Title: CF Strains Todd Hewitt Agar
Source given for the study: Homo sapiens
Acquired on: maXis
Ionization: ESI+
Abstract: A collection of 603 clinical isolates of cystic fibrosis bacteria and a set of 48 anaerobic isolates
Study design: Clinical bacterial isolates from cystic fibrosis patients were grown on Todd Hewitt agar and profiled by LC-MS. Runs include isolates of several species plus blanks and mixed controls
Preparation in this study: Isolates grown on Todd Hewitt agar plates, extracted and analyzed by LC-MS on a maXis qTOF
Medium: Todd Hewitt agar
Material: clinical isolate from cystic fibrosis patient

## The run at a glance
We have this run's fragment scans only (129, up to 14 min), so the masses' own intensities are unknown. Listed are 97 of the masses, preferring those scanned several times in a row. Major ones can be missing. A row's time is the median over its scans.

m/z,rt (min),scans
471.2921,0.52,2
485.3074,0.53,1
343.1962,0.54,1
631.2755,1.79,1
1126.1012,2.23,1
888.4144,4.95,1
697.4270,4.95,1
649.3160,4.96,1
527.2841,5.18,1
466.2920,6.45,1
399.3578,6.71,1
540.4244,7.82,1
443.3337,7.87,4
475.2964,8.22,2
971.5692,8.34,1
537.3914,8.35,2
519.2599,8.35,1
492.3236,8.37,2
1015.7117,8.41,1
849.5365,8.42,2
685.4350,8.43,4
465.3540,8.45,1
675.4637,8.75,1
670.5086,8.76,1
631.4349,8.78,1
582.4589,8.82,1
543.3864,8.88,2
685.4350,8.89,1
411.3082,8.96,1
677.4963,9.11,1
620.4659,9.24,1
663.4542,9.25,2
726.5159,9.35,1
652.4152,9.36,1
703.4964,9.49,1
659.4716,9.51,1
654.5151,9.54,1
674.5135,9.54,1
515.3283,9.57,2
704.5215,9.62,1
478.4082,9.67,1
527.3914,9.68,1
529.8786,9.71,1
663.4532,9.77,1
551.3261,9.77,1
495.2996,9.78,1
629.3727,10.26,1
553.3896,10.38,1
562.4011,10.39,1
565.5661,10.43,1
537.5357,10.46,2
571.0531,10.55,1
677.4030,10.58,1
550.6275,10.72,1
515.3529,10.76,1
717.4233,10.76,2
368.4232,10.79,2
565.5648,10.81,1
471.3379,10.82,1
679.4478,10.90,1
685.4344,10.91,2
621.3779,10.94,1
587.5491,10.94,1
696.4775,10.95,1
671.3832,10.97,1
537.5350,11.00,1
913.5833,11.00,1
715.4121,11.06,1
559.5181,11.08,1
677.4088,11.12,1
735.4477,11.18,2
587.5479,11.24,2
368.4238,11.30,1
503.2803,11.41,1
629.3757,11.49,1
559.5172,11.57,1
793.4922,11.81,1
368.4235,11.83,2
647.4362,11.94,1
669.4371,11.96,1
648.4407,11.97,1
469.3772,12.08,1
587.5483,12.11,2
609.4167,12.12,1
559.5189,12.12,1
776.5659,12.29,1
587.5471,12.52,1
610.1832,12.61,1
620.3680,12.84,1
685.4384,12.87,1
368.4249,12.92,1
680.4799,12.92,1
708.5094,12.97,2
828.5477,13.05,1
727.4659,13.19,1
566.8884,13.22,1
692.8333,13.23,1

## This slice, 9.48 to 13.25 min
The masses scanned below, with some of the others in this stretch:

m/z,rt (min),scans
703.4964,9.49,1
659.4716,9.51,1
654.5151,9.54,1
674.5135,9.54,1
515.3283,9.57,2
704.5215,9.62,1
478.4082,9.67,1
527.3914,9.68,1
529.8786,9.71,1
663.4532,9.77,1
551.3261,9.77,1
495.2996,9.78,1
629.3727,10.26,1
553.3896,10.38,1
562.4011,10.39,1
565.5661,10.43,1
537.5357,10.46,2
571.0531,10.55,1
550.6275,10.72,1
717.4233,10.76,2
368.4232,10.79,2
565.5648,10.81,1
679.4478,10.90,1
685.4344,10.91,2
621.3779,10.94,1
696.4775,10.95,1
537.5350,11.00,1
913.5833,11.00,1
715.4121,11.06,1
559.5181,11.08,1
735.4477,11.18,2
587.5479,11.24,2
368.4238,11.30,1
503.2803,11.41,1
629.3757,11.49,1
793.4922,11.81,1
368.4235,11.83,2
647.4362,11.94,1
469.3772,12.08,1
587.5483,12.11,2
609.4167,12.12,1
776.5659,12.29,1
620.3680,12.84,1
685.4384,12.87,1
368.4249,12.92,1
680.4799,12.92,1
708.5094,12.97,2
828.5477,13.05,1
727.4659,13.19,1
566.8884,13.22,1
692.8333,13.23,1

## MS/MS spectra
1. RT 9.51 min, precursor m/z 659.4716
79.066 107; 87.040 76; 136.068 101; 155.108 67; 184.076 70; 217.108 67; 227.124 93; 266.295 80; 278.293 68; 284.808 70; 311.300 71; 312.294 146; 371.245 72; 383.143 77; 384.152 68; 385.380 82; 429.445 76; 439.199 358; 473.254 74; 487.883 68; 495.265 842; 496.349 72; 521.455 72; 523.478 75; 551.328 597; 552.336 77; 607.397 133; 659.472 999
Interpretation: Ion formula probably C34H68NaO10+. This ion alone may not settle the call. Some main peaks are unassigned, so the spectrum may be mixed.

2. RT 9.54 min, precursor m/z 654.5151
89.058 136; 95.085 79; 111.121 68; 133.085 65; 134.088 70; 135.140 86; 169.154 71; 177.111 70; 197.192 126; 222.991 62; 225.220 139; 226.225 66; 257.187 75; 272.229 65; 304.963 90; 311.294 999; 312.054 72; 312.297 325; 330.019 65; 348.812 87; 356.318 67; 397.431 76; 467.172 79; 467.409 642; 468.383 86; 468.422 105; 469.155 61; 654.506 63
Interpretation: C34H72NO10+; most likely C34H68O10 as [M+NH4]+. No structure assigned. Confidence 0.75.
Annotated peaks:
m/z 95.085 C7H11+
m/z 225.220 C15H29O+
m/z 257.187 C18H25O+
m/z 311.294 C20H39O2+
m/z 654.506 C34H72NO10+ precursor
Structure candidates for C34H68O10 [M+NH4]+, most likely first:
CCCCCCCCCCCCCCCCCC(=O)OCCOCCOCCOCCOCCOCCOCCOCCO 0.43
CC(C)CCCCCCCCCCCCCCC(=O)OCCOCCOCCOCCOCCOCCOCCOCCO 0.06
not listed 0.51

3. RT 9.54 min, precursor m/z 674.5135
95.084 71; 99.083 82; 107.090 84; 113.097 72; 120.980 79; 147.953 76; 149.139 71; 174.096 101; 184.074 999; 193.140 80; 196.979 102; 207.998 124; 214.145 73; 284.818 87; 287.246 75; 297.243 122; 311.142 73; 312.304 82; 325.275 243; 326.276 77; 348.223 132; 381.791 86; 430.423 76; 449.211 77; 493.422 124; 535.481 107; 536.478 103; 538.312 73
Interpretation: Ion formula probably C37H73NO7P+. Confidence 0.75. Likely class: Glycerophospholipids.
Annotated peaks:
m/z 113.097 C7H13O+
m/z 207.998 C5H7NO6P+
m/z 297.243 C18H33O3+
m/z 430.423 C26H56NO3+
m/z 493.422 C31H57O4+
m/z 535.481 C31H68O4P+
m/z 536.478 C30H67NO4P+

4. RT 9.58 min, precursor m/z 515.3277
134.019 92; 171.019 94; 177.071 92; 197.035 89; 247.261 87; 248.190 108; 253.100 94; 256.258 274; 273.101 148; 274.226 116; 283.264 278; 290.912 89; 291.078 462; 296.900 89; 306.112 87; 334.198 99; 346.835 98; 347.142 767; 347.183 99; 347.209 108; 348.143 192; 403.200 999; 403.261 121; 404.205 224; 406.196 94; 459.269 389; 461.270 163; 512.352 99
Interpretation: Ion formula probably C31H48O4P+. A better scan would help confirm this. Confidence 0.74.
Annotated peaks:
m/z 171.019 C7H8O3P+
m/z 197.035 C9H10O3P+
m/z 253.100 C20H13+
m/z 291.078 C15H16O4P+
m/z 347.142 C19H24O4P+
m/z 403.200 C23H32O4P+

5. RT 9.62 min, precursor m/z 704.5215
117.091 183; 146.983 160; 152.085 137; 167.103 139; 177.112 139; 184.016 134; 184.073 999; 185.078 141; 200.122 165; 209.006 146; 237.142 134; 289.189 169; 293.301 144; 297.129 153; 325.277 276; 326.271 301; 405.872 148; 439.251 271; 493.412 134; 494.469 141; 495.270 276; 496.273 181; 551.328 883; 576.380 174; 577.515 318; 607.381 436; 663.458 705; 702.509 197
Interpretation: Ion formula probably C38H75NO8P+.

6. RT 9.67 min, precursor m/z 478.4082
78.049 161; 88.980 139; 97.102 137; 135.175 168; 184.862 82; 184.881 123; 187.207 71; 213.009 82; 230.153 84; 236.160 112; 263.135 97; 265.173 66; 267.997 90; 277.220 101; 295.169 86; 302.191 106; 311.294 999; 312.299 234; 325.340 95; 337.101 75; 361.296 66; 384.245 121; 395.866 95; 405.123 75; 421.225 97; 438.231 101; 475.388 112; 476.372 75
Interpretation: C26H56NO6+; most likely C26H52O6 as [M+NH4]+. No structure assigned. Some main peaks are unassigned, so the spectrum may be mixed.

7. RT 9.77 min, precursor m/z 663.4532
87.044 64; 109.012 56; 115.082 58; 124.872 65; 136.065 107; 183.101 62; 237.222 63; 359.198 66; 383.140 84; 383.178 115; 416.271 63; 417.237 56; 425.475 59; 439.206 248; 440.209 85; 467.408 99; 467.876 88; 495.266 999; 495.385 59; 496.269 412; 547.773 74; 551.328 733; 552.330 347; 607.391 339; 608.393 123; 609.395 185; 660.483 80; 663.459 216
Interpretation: Level 3: C42H63O4P | [M+H]+ | Tris(2,4-di-tert-butylphenyl)phosphate or isomer | c1(OP(=O)(Oc2ccc(C(C)(C)C)cc2C(C)(C)C)Oc2ccc(C(C)(C)C)cc2C(C)(C)C)ccc(C(C)(C)C)cc1C(C)(C)C. (Organic acids and derivatives / Organic phosphoric acids and derivatives).
Annotated peaks:
m/z 383.140 C22H24O4P+
m/z 495.266 C30H40O4P+
m/z 551.328 C34H48O4P+
m/z 607.391 C38H56O4P+ (loss of C4H8)
m/z 663.459 C42H64O4P+ precursor

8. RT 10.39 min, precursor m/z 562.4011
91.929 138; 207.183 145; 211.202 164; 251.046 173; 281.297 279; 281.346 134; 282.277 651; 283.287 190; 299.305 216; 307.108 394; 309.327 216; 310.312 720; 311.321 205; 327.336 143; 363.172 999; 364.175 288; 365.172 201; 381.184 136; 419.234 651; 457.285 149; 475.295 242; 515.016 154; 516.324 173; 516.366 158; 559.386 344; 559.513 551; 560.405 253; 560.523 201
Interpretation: Ion formula probably C33H57NO4P+.

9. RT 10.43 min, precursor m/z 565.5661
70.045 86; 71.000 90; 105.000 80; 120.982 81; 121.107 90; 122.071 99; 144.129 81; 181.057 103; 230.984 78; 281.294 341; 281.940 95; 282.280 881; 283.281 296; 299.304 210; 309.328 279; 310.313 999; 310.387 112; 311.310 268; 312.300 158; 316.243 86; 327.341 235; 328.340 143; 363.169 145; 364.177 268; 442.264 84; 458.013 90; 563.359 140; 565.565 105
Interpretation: Ion formula probably C36H73N2O2+.

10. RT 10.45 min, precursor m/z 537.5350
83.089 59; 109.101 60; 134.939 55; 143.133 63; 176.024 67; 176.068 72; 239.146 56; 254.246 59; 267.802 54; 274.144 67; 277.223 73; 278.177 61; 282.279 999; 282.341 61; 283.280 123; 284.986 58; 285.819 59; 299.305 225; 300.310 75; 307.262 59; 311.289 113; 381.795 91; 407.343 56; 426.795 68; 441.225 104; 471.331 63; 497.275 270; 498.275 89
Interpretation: Ion formula probably C34H69N2O2+. Confidence 0.59. Likely class: Fatty Acyls.
Annotated peaks:
m/z 109.101 C8H13+
m/z 254.246 C16H32NO+
m/z 282.279 C18H36NO+
m/z 299.305 C18H39N2O+
Structure candidates for C34H68N2O2 [M+H]+, most likely first:
N-[2-(hexadecanoylamino)ethyl]hexadecanamide, CCCCCCCCCCCCCCCC(=O)NCCNC(=O)CCCCCCCCCCCCCCC 0.31
2-hexyl-N-[2-(2-hexyldecanoylamino)ethyl]decanamide, CCCCCCCCC(CCCCCC)C(=O)NCCNC(=O)C(CCCCCC)CCCCCCCC 0.03
not listed 0.66

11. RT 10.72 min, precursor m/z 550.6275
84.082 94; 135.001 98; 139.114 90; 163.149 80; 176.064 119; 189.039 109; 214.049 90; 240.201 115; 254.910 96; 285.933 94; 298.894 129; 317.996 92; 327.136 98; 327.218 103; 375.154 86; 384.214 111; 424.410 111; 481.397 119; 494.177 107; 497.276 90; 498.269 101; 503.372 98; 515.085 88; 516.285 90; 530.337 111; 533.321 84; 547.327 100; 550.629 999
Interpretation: Ion formula probably C38H80N+. Some main peaks are unassigned, so the spectrum may be mixed.

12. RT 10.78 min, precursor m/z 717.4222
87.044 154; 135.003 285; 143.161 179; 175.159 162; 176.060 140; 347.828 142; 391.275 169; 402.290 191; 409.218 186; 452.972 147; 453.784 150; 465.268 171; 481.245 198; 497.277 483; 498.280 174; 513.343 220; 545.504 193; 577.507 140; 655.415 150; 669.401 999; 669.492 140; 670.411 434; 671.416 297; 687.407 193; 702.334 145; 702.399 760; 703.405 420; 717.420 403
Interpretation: Losses from the precursor: CH2O to 687.407, CH2O2 to 671.416. Small ions: 87.044 C4H7O2+.

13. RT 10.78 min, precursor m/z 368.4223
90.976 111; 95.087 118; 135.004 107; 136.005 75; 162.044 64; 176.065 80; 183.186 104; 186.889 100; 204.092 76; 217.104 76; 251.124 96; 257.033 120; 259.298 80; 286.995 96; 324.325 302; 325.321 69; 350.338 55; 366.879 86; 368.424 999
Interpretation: Ion formula probably C25H54N+. A better scan would help confirm this.

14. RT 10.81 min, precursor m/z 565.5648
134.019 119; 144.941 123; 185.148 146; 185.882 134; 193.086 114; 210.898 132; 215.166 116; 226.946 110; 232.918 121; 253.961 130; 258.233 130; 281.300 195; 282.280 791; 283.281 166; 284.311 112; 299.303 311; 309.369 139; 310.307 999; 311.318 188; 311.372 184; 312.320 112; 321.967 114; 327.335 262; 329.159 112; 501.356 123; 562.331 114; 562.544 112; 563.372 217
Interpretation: Ion formula probably C36H73N2O2+. Some main peaks are unassigned, so the spectrum may be mixed.

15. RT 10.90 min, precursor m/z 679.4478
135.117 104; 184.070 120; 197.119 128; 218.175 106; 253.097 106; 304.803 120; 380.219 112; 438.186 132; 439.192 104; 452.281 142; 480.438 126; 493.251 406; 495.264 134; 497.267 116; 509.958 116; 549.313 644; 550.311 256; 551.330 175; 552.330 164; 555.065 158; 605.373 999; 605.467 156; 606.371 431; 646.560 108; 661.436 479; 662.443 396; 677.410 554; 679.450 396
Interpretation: Losses from the precursor: H2O to 661.436. Small ions: 135.117 C10H15+.

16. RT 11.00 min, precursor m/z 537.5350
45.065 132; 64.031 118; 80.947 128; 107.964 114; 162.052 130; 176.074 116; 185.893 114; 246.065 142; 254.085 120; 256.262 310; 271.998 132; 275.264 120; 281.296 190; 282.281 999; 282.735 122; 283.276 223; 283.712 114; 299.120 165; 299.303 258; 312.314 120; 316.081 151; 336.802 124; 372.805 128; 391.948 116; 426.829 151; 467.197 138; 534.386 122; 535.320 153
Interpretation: C34H69N2O2+; most likely C34H68N2O2 as [M+H]+. No structure assigned.

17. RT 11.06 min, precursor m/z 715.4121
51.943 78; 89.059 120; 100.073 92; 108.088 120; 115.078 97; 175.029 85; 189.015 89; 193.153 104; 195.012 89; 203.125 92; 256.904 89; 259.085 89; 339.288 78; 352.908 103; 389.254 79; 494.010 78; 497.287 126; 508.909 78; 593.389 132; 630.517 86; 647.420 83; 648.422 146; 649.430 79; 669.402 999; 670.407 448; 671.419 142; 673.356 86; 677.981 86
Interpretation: Losses from the precursor: CO2 to 671.419, CH2O2 to 669.402. Small ions: 89.059 C4H9O2+.

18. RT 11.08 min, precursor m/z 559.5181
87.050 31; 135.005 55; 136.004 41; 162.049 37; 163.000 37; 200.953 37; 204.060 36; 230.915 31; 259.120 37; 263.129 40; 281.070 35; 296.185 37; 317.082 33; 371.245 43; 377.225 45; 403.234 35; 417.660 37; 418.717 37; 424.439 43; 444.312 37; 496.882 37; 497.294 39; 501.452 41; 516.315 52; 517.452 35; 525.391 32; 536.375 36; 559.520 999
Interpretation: Appears at about the same time as scan 16, and together they fit one molecule, C34H68N2O2, as [M+H]+ there and [M+Na]+ here. So this ion is probably C34H68N2NaO2+.

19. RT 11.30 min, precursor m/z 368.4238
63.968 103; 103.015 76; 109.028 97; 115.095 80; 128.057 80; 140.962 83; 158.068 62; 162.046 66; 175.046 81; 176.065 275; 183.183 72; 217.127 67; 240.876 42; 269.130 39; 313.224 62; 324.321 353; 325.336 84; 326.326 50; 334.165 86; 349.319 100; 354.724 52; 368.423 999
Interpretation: Ion formula probably C25H54N+. A better scan would help confirm this.

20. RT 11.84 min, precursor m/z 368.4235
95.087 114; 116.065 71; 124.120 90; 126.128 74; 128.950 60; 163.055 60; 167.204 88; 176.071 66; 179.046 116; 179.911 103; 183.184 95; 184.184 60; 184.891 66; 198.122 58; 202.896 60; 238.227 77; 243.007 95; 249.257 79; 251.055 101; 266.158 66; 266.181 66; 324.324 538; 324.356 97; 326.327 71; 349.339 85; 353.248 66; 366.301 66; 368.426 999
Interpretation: Ion formula probably C25H54N+. A better scan would help confirm this.

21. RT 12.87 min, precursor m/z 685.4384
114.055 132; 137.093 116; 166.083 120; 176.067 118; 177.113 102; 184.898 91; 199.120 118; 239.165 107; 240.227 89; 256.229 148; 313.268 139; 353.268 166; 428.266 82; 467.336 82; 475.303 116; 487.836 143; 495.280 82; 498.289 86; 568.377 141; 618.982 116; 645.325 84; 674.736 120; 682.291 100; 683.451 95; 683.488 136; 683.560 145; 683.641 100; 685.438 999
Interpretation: Ion formula probably C42H63NaO4P+. This ion alone may not settle the call.

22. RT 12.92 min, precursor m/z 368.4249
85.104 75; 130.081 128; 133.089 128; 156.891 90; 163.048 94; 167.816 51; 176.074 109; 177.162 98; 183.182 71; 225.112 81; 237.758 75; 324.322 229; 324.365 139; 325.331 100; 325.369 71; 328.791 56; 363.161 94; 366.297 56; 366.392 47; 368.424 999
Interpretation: Ion formula probably C25H54N+. A better scan would help confirm this.

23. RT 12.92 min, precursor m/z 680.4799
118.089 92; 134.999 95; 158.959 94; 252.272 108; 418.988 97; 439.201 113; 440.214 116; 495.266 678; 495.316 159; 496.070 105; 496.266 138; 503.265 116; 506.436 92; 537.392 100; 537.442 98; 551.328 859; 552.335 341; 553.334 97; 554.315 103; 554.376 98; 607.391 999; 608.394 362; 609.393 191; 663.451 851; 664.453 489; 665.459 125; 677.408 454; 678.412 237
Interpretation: Likely Tris(2,4-di-tert-butylphenyl)phosphate, CC(C)(C)c1ccc(OP(=O)(Oc2ccc(C(C)(C)C)cc2C(C)(C)C)Oc2ccc(C(C)(C)C)cc2C(C)(C)C)c(C(C)(C)C)c1 (C42H63O4P, [M+NH4]+). Confidence 0.79. Likely class: Organic phosphoric acids and derivatives.
Annotated peaks:
m/z 439.201 C26H32O4P+
m/z 495.266 C30H40O4P+
m/z 551.328 C34H48O4P+
m/z 554.376 C34H53NO3P+
m/z 607.391 C38H56O4P+ (loss of C4H11N)
m/z 663.451 C42H64O4P+ (loss of NH3)
Structure candidates for C42H63O4P [M+NH4]+, most likely first:
Tris(2,4-di-tert-butylphenyl)phosphate, CC(C)(C)c1ccc(OP(=O)(Oc2ccc(C(C)(C)C)cc2C(C)(C)C)Oc2ccc(C(C)(C)C)cc2C(C)(C)C)c(C(C)(C)C)c1 0.79
not listed 0.21

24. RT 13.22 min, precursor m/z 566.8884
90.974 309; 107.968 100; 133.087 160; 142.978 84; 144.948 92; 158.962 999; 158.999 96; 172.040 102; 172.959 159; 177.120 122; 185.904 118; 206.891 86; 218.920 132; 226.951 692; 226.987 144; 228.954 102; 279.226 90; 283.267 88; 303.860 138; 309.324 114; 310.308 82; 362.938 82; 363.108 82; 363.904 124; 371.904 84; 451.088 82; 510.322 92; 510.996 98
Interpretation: Likely salt cluster ion. A better scan would help confirm this. Confidence 0.78.

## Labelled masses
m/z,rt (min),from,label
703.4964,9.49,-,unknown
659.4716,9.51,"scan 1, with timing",probably [M+Na]+ of the molecule that gives 654.5151 (C34H68O10)
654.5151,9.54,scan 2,probably C34H68O10 [M+NH4]+
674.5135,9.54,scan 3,tentatively C37H73NO7P+
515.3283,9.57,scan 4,tentatively C31H48O4P+
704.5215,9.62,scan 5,tentatively C38H75NO8P+
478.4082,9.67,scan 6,probably C26H52O6 [M+NH4]+ (the spectrum may be mixed)
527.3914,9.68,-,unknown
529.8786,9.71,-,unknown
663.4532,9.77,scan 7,"tentatively Tris(2,4-di-tert-butylphenyl)phosphate or an isomer, C42H63O4P [M+H]+, usually a lab contaminant"
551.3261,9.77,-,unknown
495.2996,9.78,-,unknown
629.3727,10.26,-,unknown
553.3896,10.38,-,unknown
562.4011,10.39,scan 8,tentatively C33H57NO4P+
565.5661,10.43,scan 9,tentatively C36H73N2O2+
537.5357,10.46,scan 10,tentatively C34H69N2O2+
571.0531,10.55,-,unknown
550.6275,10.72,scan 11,tentatively C38H80N+ (the spectrum may be mixed)
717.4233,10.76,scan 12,unknown
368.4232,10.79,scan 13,tentatively C25H54N+
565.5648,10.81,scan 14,tentatively C36H73N2O2+ (the spectrum may be mixed)
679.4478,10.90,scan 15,unknown
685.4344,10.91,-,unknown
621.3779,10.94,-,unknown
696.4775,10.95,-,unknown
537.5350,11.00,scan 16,probably C34H68N2O2 [M+H]+
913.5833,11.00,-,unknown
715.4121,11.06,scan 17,unknown
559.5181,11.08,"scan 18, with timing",probably [M+Na]+ of the molecule that gives 537.5350 (C34H68N2O2)
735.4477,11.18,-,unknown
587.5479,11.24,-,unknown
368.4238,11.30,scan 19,tentatively C25H54N+
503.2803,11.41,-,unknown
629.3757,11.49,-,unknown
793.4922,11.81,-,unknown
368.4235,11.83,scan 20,tentatively C25H54N+
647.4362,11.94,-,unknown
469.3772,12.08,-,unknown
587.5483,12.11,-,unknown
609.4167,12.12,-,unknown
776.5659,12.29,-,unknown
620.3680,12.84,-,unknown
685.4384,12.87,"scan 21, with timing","probably [M+Na]+ of the molecule that gives 680.4799 (likely Tris(2,4-di-tert-butylphenyl)phosphate), usually a lab contaminant"
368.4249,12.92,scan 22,tentatively C25H54N+
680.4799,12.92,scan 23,"likely Tris(2,4-di-tert-butylphenyl)phosphate, C42H63O4P [M+NH4]+, usually a lab contaminant"
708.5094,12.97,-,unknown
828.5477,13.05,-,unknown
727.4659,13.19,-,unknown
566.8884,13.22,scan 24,probably a salt cluster ion
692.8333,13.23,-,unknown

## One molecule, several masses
- At 9.54 min, 2 masses probably come from one molecule, C34H68O10: 654.5151 [M+NH4]+ and 659.4716 [M+Na]+.
- At 11.00 min, 2 masses probably come from one molecule, C34H68N2O2: 537.5350 [M+H]+ and 559.5181 [M+Na]+.
- At 12.92 min, 2 masses probably come from one molecule, likely Tris(2,4-di-tert-butylphenyl)phosphate (C42H63O4P), usually a lab contaminant: 680.4799 [M+NH4]+ and 685.4384 [M+Na]+.